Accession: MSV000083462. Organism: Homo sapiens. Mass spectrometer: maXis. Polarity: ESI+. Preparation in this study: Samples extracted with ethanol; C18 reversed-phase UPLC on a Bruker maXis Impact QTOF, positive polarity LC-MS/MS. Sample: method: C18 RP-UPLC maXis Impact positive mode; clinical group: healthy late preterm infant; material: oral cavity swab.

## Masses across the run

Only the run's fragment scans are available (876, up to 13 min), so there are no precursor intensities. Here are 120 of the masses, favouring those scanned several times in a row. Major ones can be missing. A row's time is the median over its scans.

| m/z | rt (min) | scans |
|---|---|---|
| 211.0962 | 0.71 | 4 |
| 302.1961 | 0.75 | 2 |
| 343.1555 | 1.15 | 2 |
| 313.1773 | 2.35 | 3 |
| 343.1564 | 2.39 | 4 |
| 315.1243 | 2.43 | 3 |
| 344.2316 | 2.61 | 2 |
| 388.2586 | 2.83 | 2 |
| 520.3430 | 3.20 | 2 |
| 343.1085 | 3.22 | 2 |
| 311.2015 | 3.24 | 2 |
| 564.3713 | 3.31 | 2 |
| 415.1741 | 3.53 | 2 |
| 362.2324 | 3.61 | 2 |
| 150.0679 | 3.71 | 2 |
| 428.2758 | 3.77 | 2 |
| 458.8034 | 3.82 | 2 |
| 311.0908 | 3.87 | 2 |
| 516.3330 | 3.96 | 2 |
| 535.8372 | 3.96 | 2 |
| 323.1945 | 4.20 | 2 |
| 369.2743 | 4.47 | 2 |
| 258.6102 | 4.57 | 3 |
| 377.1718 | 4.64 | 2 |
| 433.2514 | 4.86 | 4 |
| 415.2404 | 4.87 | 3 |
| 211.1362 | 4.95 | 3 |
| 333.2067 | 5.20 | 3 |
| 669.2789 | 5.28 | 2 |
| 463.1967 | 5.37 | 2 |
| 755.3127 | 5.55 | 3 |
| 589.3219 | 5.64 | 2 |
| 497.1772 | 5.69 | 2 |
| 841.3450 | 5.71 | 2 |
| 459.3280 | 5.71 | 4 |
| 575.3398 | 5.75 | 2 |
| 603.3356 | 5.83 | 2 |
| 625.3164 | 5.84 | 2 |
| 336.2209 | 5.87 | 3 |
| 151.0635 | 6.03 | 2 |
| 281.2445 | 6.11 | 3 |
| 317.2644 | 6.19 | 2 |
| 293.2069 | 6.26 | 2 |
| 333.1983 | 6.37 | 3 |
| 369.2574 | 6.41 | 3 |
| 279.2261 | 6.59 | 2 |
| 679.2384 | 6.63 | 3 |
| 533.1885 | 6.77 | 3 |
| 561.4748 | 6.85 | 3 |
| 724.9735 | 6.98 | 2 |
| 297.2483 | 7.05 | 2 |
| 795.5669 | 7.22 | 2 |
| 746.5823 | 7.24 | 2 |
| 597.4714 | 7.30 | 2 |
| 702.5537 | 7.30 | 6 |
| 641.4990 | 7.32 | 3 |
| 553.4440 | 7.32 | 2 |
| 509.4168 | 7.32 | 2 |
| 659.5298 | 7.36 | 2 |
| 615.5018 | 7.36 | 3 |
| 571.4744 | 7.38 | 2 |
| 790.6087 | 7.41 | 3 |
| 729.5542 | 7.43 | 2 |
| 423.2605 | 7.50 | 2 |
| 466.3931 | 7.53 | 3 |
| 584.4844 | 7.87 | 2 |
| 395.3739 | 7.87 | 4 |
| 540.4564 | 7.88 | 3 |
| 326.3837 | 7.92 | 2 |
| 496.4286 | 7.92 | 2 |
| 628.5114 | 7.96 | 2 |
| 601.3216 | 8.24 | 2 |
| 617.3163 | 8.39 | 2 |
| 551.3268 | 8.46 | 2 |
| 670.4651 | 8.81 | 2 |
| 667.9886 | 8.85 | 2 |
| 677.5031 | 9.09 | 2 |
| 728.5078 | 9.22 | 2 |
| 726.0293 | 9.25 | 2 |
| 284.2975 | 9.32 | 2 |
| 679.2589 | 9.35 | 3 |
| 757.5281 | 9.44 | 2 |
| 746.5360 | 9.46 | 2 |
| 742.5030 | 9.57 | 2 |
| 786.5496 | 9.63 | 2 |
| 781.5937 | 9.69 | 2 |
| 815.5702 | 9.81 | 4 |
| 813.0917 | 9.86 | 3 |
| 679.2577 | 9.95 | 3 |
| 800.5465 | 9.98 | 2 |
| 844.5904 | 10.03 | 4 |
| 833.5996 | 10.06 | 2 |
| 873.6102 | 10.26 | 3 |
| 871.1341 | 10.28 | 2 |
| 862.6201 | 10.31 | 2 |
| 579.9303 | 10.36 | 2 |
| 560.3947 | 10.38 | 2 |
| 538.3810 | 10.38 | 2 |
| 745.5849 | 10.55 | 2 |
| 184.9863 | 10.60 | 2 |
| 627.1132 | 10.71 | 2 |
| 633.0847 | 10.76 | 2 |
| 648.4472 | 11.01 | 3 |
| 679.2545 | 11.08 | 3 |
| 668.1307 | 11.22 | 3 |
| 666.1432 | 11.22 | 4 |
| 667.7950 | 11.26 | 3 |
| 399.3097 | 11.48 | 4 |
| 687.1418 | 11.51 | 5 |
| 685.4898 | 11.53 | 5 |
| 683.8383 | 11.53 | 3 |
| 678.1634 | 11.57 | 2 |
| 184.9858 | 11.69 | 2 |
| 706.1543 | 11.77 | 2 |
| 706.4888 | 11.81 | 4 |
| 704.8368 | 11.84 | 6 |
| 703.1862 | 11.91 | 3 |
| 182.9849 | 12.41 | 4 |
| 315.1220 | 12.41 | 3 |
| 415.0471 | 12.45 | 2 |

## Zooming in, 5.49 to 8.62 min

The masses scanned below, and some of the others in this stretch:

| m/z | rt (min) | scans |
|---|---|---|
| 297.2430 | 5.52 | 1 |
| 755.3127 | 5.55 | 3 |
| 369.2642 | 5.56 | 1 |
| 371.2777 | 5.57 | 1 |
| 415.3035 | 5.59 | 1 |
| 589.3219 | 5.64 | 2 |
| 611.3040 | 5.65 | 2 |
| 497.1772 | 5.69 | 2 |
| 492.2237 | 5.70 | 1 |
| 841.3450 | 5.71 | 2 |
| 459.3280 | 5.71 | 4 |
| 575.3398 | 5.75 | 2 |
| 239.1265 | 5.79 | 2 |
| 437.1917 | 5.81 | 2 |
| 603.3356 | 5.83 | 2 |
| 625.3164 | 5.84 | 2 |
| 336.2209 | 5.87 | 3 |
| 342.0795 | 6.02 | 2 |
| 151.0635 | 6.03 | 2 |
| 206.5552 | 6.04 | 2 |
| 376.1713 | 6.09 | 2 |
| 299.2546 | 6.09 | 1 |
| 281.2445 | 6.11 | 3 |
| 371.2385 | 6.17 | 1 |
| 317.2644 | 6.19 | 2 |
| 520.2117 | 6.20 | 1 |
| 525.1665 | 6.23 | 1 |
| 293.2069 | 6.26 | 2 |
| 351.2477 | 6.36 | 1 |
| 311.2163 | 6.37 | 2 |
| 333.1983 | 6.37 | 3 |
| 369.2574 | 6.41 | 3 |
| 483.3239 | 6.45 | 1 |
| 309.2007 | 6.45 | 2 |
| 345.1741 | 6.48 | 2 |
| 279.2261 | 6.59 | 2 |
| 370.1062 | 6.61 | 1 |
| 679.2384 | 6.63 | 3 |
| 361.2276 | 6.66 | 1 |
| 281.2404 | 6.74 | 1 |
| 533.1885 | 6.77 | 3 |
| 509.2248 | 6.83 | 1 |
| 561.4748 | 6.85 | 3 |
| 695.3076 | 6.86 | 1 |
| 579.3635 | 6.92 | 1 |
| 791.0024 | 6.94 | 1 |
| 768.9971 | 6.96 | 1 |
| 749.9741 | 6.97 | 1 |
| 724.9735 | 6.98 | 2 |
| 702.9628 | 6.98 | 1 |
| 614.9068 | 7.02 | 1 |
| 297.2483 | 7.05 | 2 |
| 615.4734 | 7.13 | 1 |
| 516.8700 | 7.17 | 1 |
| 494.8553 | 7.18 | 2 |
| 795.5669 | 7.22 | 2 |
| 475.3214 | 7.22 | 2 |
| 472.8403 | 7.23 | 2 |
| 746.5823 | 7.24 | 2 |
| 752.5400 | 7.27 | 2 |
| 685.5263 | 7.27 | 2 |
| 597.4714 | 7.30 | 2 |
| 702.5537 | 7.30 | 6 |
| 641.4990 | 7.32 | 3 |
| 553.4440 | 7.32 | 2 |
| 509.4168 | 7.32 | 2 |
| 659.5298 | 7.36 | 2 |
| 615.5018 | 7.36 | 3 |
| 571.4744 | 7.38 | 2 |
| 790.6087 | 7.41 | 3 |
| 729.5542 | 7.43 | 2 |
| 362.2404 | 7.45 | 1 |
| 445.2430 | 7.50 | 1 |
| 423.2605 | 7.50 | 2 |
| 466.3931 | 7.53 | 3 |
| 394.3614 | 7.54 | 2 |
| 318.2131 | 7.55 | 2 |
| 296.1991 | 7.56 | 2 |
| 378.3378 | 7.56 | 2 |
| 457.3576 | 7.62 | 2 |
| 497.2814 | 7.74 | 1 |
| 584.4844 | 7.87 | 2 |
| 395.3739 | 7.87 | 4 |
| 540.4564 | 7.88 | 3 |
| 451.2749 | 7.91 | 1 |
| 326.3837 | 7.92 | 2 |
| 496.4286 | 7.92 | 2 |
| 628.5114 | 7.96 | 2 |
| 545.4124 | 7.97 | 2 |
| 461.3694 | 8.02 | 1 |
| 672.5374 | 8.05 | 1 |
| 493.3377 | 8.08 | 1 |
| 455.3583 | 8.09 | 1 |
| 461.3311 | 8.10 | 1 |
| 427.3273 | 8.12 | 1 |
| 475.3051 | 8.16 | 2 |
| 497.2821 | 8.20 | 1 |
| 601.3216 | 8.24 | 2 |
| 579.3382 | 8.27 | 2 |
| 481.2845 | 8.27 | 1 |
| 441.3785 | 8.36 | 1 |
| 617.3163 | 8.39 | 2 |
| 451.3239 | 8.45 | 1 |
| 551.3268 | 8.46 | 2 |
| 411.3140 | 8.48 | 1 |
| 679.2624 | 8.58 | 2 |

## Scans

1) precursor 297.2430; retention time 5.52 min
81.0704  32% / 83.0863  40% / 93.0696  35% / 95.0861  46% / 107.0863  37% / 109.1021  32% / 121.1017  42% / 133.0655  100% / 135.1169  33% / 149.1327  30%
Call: Ion formula probably C18H33O3+.
Fragment ions:
149.1327 C11H17+
135.1169 C10H15+
133.0655 C9H9O+
121.1017 C9H13+
109.1021 C8H13+
107.0863 C8H11+
95.0861 C7H11+
93.0696 C7H9+
83.0863 C6H11+
81.0704 C6H9+

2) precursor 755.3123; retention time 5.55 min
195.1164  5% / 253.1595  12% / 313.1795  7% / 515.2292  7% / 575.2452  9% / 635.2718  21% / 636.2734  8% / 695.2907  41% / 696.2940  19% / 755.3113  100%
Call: Ion formula probably C34H52NaO17+.
Fragment ions:
755.3113 precursor
695.2907 C32H48NaO15+ loss of C2H4O2
575.2452 C28H40NaO11+

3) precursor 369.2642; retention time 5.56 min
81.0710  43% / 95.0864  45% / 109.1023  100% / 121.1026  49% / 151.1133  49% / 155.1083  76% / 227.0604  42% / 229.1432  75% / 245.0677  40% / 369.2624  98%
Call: Likely formula C21H36O5 ([M+H]+, ion C21H37O5+).
Fragment ions:
369.2624 precursor
229.1432 C12H21O4+
155.1083 C9H15O2+
151.1133 C10H15O+
121.1026 C9H13+
109.1023 C8H13+
95.0864 C7H11+
81.0710 C6H9+

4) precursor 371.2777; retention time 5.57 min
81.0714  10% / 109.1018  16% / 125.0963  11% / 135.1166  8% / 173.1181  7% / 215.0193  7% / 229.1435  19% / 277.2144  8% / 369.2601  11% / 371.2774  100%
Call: Ion formula probably C21H39O5+. A better scan would help confirm this.
Fragment ions:
371.2774 precursor
277.2144 C18H29O2+
229.1435 C12H21O4+
173.1181 C9H17O3+
135.1166 C10H15+
125.0963 C8H13O+
109.1018 C8H13+
81.0714 C6H9+

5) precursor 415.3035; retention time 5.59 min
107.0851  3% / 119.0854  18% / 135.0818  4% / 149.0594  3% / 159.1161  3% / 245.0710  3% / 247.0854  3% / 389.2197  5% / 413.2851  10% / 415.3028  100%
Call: Tentative formulas, best first: C21H44NaO6+, score 0.08. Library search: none.

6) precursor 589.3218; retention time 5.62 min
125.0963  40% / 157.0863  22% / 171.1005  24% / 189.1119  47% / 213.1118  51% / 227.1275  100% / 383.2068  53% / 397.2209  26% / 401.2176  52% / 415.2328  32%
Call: Ion formula probably C29H49O12+.
Fragment ions:
415.2328 C21H35O8+
401.2176 C20H33O8+
397.2209 C21H33O7+
383.2068 C20H31O7+
227.1275 C12H19O4+
213.1118 C11H17O4+
189.1119 C9H17O4+
171.1005 C9H15O3+
157.0863 C8H13O3+
125.0963 C8H13O+

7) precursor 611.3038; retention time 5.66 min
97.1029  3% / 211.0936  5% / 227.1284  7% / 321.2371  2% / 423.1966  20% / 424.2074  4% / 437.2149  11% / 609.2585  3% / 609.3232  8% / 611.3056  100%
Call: Ion formula probably C29H48NaO12+.
Fragment ions:
611.3056 precursor
423.1966 C20H32NaO8+
321.2371 C18H34NaO3+
211.0936 C9H16NaO4+
97.1029 C7H13+

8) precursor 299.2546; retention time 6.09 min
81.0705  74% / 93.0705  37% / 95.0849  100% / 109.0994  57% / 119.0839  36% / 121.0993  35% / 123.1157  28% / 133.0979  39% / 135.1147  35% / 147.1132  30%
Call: Ion formula probably C18H35O3+. A better scan would help confirm this.
Fragment ions:
123.1157 C9H15+
95.0849 C7H11+
93.0705 C7H9+
81.0705 C6H9+

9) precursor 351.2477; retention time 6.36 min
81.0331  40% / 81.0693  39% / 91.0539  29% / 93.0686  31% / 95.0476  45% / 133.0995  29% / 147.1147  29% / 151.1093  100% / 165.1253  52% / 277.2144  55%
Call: No formula scored well. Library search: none.

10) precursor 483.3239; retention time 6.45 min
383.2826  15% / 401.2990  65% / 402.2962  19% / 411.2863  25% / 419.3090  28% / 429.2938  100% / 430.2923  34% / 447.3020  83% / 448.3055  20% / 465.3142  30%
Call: Neutral losses: H2O to 465.3142, 2 H2O to 447.3020, 3 H2O to 429.2938, CH2O2 + H2O to 419.3090. Tentative formulas, best first: C29H43N2O4+, score 0.41. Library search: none.

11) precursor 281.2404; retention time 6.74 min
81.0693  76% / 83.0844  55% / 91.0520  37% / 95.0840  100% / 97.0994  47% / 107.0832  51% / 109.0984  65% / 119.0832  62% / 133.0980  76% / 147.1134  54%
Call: No formula scored well. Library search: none.

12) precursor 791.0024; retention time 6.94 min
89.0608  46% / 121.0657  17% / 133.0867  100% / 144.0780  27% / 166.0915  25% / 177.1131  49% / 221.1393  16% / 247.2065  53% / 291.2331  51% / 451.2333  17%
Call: Small ions: 89.0608 C4H9O2+. No formula scored well. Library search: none.

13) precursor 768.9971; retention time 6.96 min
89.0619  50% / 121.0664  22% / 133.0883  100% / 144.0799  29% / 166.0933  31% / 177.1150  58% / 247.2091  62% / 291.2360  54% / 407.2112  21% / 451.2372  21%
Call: No formula scored well. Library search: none.

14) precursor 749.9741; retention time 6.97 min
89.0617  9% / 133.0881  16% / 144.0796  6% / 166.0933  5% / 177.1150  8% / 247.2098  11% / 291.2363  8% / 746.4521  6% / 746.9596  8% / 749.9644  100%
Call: Small ions: 89.0617 C4H9O2+. No formula scored well. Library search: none.

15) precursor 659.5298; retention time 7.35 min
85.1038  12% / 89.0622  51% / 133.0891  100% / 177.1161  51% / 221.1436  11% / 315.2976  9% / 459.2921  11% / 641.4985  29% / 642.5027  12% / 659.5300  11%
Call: Ion formula probably C39H72NaO6+. This spectrum alone may not be enough to confirm it. Much of the strong signal is not assigned to this ion.

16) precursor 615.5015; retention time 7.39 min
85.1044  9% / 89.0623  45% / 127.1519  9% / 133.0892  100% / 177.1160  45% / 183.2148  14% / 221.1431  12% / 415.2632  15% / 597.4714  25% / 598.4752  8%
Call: Ion formula probably C37H68NaO5+. This spectrum alone may not be enough to confirm it. Much of the strong signal is not assigned to this ion.

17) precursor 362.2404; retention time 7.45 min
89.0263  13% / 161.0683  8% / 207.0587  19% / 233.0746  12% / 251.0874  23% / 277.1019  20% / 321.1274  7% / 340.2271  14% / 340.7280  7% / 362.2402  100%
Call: Probably not a sample metabolite as such: calcium adduct ion, CaC17H39N2OCl+.

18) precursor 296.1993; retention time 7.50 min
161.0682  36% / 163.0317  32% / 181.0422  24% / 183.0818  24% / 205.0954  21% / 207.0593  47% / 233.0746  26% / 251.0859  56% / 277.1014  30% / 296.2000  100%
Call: No formula scored well. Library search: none.

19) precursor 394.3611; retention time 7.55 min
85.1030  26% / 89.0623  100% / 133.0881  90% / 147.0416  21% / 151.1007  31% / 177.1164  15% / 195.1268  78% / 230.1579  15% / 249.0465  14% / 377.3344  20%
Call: Neutral losses: NH3 to 377.3344. Small ions: 85.1030 C6H13+. No formula scored well. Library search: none.

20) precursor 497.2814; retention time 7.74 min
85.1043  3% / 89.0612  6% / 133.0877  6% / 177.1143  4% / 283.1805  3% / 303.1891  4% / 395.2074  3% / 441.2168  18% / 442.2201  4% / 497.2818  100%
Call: Neutral losses: C4H8 to 441.2168. Small ions: 89.0612 C4H9O2+. No formula scored well. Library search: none.

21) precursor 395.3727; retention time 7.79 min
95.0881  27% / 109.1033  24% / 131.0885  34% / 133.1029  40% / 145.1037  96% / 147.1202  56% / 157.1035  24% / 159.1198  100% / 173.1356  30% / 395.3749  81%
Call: Small ions: 109.1033 C8H13+. No formula scored well. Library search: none.

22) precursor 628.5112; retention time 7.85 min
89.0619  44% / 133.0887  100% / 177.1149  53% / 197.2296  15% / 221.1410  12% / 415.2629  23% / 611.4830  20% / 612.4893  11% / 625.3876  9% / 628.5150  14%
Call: Neutral losses: NH3 to 611.4830. No formula scored well. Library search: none.

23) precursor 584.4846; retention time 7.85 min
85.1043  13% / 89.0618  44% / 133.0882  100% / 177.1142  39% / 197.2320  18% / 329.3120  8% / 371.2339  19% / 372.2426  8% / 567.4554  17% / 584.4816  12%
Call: Ion formula probably C34H66NO6+. This spectrum alone may not be enough to confirm it.
Fragment ions:
372.2426 C19H34NO6+

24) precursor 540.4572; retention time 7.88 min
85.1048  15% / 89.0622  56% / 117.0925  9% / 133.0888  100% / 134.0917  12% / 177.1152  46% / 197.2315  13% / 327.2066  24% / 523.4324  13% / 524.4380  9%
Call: Ion formula probably C32H62NO5+. A better scan would help confirm this.
Fragment ions:
524.4380 C31H58NO5+ loss of CH4
523.4324 C32H59O5+ loss of NH3
117.0925 C6H13O2+

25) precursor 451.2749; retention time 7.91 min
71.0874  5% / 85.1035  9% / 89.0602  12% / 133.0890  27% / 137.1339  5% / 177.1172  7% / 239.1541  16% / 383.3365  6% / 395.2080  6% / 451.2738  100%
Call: Small ions: 137.1339 C10H17+, 89.0602 C4H9O2+, 71.0874 C5H11+. No formula scored well. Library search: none.

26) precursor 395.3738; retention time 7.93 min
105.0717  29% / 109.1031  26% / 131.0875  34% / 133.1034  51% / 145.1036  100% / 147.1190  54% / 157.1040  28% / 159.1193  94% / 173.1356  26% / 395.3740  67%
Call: Small ions: 109.1031 C8H13+. No formula scored well. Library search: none.

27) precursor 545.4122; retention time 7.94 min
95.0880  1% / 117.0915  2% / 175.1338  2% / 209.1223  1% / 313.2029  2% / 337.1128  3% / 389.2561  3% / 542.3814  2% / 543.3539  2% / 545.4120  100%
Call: Ion formula probably C32H58NaO5+. Another ion of the same compound would help confirm this.

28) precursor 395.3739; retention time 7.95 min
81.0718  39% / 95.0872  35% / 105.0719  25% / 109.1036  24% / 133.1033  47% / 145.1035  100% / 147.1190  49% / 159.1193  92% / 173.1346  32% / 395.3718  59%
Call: Small ions: 95.0872 C7H11+, 81.0718 C6H9+. No formula scored well. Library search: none.

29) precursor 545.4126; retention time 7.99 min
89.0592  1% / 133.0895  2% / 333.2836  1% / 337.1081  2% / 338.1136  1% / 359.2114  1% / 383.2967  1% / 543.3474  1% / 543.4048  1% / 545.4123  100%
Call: Ion formula probably C32H58NaO5+. Another ion of the same compound would help confirm this.

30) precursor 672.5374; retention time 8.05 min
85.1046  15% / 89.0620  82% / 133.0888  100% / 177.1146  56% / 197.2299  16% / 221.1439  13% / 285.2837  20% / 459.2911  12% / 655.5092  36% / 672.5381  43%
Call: Ion formula probably C38H74NO8+. A better scan would help confirm this.
Fragment ions:
672.5381 precursor
655.5092 C38H71O8+ loss of NH3
459.2911 C24H43O8+

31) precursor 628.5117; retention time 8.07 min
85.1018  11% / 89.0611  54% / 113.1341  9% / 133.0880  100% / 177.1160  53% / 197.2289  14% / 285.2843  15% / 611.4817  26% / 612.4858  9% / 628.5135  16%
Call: Neutral losses: NH3 to 611.4817. Small ions: 113.1341 C8H17+, 89.0611 C4H9O2+, 85.1018 C6H13+. No formula scored well. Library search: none.

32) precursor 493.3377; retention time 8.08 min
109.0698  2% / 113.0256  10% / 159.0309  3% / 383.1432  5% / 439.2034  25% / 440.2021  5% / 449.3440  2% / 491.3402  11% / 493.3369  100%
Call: Ion formula probably C29H46N2NaO3+. Another ion of the same compound would help confirm this.

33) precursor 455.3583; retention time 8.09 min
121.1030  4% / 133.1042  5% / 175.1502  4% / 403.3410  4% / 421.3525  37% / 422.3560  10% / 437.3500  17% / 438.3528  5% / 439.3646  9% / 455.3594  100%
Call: Neutral losses: H2O to 437.3500. Small ions: 121.1030 C9H13+. Tentative formulas, best first: C27H51O3S+, score 0.14. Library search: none.

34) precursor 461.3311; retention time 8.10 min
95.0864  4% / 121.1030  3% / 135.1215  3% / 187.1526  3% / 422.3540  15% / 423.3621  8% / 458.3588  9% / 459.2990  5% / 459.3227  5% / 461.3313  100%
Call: Small ions: 121.1030 C9H13+, 95.0864 C7H11+. No formula scored well. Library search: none.

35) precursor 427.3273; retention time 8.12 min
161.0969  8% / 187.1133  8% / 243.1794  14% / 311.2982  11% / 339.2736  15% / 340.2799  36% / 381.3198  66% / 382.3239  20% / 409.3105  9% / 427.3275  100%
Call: Neutral losses: CH2O2 to 381.3198. Tentative formulas, best first: C25H47O3S+, score 0.17. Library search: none.

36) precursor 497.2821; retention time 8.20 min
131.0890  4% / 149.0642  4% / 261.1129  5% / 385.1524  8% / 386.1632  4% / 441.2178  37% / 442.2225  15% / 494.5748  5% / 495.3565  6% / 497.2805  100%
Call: [M+Na]+ of C28H43O4P; best candidate, uncertain: bis(2,4-ditert-butylphenyl) hydrogen phosphate, CC(C)(C)c1ccc(OP(=O)(O)Oc2ccc(C(C)(C)C)cc2C(C)(C)C)c(C(C)(C)C)c1. Likely class: Organic phosphoric acids and derivatives. Another ion of the same compound would help confirm this.
Fragment ions:
497.2805 precursor
441.2178 C24H35NaO4P+ loss of C4H8
385.1524 C20H27NaO4P+

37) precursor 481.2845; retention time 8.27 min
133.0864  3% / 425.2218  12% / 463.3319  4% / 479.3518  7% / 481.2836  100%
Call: Ion formula probably C32H37N2O2+. A better scan would help confirm this.

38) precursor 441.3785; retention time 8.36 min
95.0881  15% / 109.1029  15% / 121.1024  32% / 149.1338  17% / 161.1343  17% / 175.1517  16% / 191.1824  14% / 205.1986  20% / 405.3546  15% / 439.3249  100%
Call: Composition C30H49O2+; not identified further. A better scan would help confirm this.

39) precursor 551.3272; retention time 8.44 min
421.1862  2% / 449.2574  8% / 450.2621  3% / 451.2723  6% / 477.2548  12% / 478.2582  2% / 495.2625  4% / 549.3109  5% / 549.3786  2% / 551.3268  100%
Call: Likely formula C33H43FN2O4 ([M+H]+, ion C33H44FN2O4+). A better scan would help confirm this.
Fragment ions:
551.3268 precursor
495.2625 C29H36FN2O4+ loss of C4H8
477.2548 C29H34FN2O3+ loss of C4H10O
421.1862 C26H26FO4+
Candidates for C33H43FN2O4 [M+H]+, with the chance of each:
Cc1nc2c(cc(C3CCC(C)(C)CC3)n2C)c(-c2cc(F)c3c(c2C)CCCO3)c1C(OC(C)(C)C)C(=O)O 27%
something else 73%

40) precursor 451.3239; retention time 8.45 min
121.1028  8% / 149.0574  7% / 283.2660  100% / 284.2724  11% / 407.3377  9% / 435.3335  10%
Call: Ion formula probably C30H43O3+. A better scan would help confirm this.
Fragment ions:
283.2660 C18H35O2+
121.1028 C9H13+

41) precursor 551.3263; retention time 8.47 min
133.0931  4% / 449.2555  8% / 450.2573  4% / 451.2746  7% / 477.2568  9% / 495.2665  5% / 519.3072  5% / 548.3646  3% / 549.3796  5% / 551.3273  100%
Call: Likely formula C33H43FN2O4 ([M+H]+, ion C33H44FN2O4+). A better scan would help confirm this.
Fragment ions:
551.3273 precursor
519.3072 C32H40FN2O3+ loss of CH4O
495.2665 C29H36FN2O4+ loss of C4H8
477.2568 C29H34FN2O3+ loss of C4H10O
450.2573 C32H33FN+
449.2555 C31H33N2O+
Candidates for C33H43FN2O4 [M+H]+, with the chance of each:
Cc1nc2c(cc(C3CCC(C)(C)CC3)n2C)c(-c2cc(F)c3c(c2C)CCCO3)c1C(OC(C)(C)C)C(=O)O 27%
something else 73%

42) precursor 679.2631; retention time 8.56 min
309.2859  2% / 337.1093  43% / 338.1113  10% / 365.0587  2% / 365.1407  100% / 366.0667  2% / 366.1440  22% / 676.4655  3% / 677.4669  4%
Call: Tentative formulas, best first: C33H43O15+, score 0.33. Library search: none.

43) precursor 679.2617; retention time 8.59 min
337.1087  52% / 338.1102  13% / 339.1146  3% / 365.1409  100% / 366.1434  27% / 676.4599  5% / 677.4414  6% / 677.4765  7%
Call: Tentative formulas, best first: C33H43O15+, score 0.34. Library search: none.

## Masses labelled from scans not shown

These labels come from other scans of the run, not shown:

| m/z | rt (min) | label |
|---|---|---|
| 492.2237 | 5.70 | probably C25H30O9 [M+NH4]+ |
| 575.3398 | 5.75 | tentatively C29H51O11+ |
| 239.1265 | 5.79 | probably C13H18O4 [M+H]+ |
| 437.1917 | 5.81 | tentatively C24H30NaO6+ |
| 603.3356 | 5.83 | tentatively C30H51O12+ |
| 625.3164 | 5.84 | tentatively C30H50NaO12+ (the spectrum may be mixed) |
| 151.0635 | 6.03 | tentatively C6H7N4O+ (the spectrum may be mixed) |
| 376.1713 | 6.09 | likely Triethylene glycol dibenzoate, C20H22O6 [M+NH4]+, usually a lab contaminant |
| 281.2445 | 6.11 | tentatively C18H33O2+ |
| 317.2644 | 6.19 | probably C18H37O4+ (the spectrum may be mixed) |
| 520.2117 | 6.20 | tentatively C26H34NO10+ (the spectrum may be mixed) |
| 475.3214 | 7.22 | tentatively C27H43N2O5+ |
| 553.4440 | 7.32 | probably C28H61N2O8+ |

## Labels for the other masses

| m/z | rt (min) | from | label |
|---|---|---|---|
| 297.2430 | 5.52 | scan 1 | tentatively C18H33O3+ |
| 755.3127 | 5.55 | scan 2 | tentatively C34H52NaO17+ |
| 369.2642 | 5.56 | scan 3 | probably C21H36O5 [M+H]+ |
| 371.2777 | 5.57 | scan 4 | tentatively C21H39O5+ |
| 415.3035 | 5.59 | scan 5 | no label |
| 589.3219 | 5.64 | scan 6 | tentatively C29H49O12+ |
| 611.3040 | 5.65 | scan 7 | tentatively C29H48NaO12+ |
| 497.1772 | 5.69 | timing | probably [M+Na]+ of the molecule that gives 492.2237 (C25H30O9) |
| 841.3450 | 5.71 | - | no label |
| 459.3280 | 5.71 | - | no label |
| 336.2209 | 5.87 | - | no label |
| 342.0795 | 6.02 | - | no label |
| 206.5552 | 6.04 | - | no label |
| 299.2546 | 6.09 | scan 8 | tentatively C18H35O3+ |
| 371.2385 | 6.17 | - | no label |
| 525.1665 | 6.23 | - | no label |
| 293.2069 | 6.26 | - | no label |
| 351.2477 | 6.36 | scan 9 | no label |
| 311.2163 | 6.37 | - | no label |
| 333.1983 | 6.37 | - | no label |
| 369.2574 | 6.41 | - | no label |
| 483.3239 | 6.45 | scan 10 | no label |
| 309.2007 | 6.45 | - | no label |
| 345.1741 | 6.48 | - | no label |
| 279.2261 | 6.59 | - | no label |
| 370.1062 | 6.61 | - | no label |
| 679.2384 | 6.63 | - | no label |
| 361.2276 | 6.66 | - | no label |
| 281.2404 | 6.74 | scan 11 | no label |
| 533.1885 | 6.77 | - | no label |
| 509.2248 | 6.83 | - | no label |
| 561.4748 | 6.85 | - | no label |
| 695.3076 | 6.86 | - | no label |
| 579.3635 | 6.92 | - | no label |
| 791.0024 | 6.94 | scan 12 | no label |
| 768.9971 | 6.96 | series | likely an ethoxylated polymer, one of a series with steps of C2H4O |
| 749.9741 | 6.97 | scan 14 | no label |
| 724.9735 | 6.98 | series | likely an ethoxylated polymer, one of a series with steps of C2H4O |
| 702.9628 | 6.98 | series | likely an ethoxylated polymer, one of a series with steps of C2H4O |
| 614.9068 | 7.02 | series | likely an ethoxylated polymer, one of a series with steps of C2H4O |
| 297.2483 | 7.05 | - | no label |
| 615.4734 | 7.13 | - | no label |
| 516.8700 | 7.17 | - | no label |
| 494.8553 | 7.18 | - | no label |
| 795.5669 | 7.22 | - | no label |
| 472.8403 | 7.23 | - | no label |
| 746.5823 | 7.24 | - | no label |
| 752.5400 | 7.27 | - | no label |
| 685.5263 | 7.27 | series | likely an ethoxylated polymer, one of a series with steps of C2H4O |
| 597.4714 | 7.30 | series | likely an ethoxylated polymer, one of a series with steps of C2H4O |
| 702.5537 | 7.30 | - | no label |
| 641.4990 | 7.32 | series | likely an ethoxylated polymer, one of a series with steps of C2H4O |
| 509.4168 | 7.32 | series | likely an ethoxylated polymer, one of a series with steps of C2H4O |
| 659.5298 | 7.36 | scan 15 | tentatively C39H72NaO6+ (the spectrum may be mixed) |
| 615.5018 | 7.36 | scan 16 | tentatively C37H68NaO5+ (the spectrum may be mixed) |
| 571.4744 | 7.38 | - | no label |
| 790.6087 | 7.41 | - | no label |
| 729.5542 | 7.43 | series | likely an ethoxylated polymer, one of a series with steps of C2H4O |
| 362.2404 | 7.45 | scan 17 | probably a calcium adduct ion |
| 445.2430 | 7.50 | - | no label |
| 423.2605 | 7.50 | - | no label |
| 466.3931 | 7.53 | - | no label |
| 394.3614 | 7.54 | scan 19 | no label |
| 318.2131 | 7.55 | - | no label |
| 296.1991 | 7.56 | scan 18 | no label |
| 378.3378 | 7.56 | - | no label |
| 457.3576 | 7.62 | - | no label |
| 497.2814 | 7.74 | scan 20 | no label |
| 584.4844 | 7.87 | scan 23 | tentatively C34H66NO6+, in a PEG-type series, so probably a contaminant |
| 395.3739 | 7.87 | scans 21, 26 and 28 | no label |
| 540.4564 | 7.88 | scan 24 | tentatively C32H62NO5+, in a PEG-type series, so probably a contaminant |
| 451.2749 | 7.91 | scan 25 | no label |
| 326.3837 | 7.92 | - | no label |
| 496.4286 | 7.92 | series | likely an ethoxylated polymer, one of a series with steps of C2H4O |
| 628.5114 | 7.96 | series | likely an ethoxylated polymer, one of a series with steps of C2H4O |
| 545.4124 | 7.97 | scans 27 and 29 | tentatively C32H58NaO5+ |
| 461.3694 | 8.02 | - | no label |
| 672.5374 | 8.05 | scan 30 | tentatively C38H74NO8+, in a PEG-type series, so probably a contaminant |
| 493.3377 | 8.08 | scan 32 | tentatively C29H46N2NaO3+ |
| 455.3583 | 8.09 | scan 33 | no label |
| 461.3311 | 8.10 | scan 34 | no label |
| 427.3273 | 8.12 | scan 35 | no label |
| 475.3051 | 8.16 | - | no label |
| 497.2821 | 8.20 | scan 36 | tentatively bis(2,4-ditert-butylphenyl) hydrogen phosphate, C28H43O4P [M+Na]+, usually a lab contaminant |
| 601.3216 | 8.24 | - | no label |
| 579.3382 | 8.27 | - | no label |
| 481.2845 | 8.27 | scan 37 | tentatively C32H37N2O2+ |
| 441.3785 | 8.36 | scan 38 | probably C30H49O2+ |
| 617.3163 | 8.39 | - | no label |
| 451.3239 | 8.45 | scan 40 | tentatively C30H43O3+ |
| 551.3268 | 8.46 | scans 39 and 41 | probably C33H43FN2O4 [M+H]+ |
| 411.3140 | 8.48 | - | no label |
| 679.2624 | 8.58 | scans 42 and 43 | no label |

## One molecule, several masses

- At 5.70 min, 2 masses probably come from one molecule, C25H30O9: 492.2237 [M+NH4]+ and 497.1772 [M+Na]+.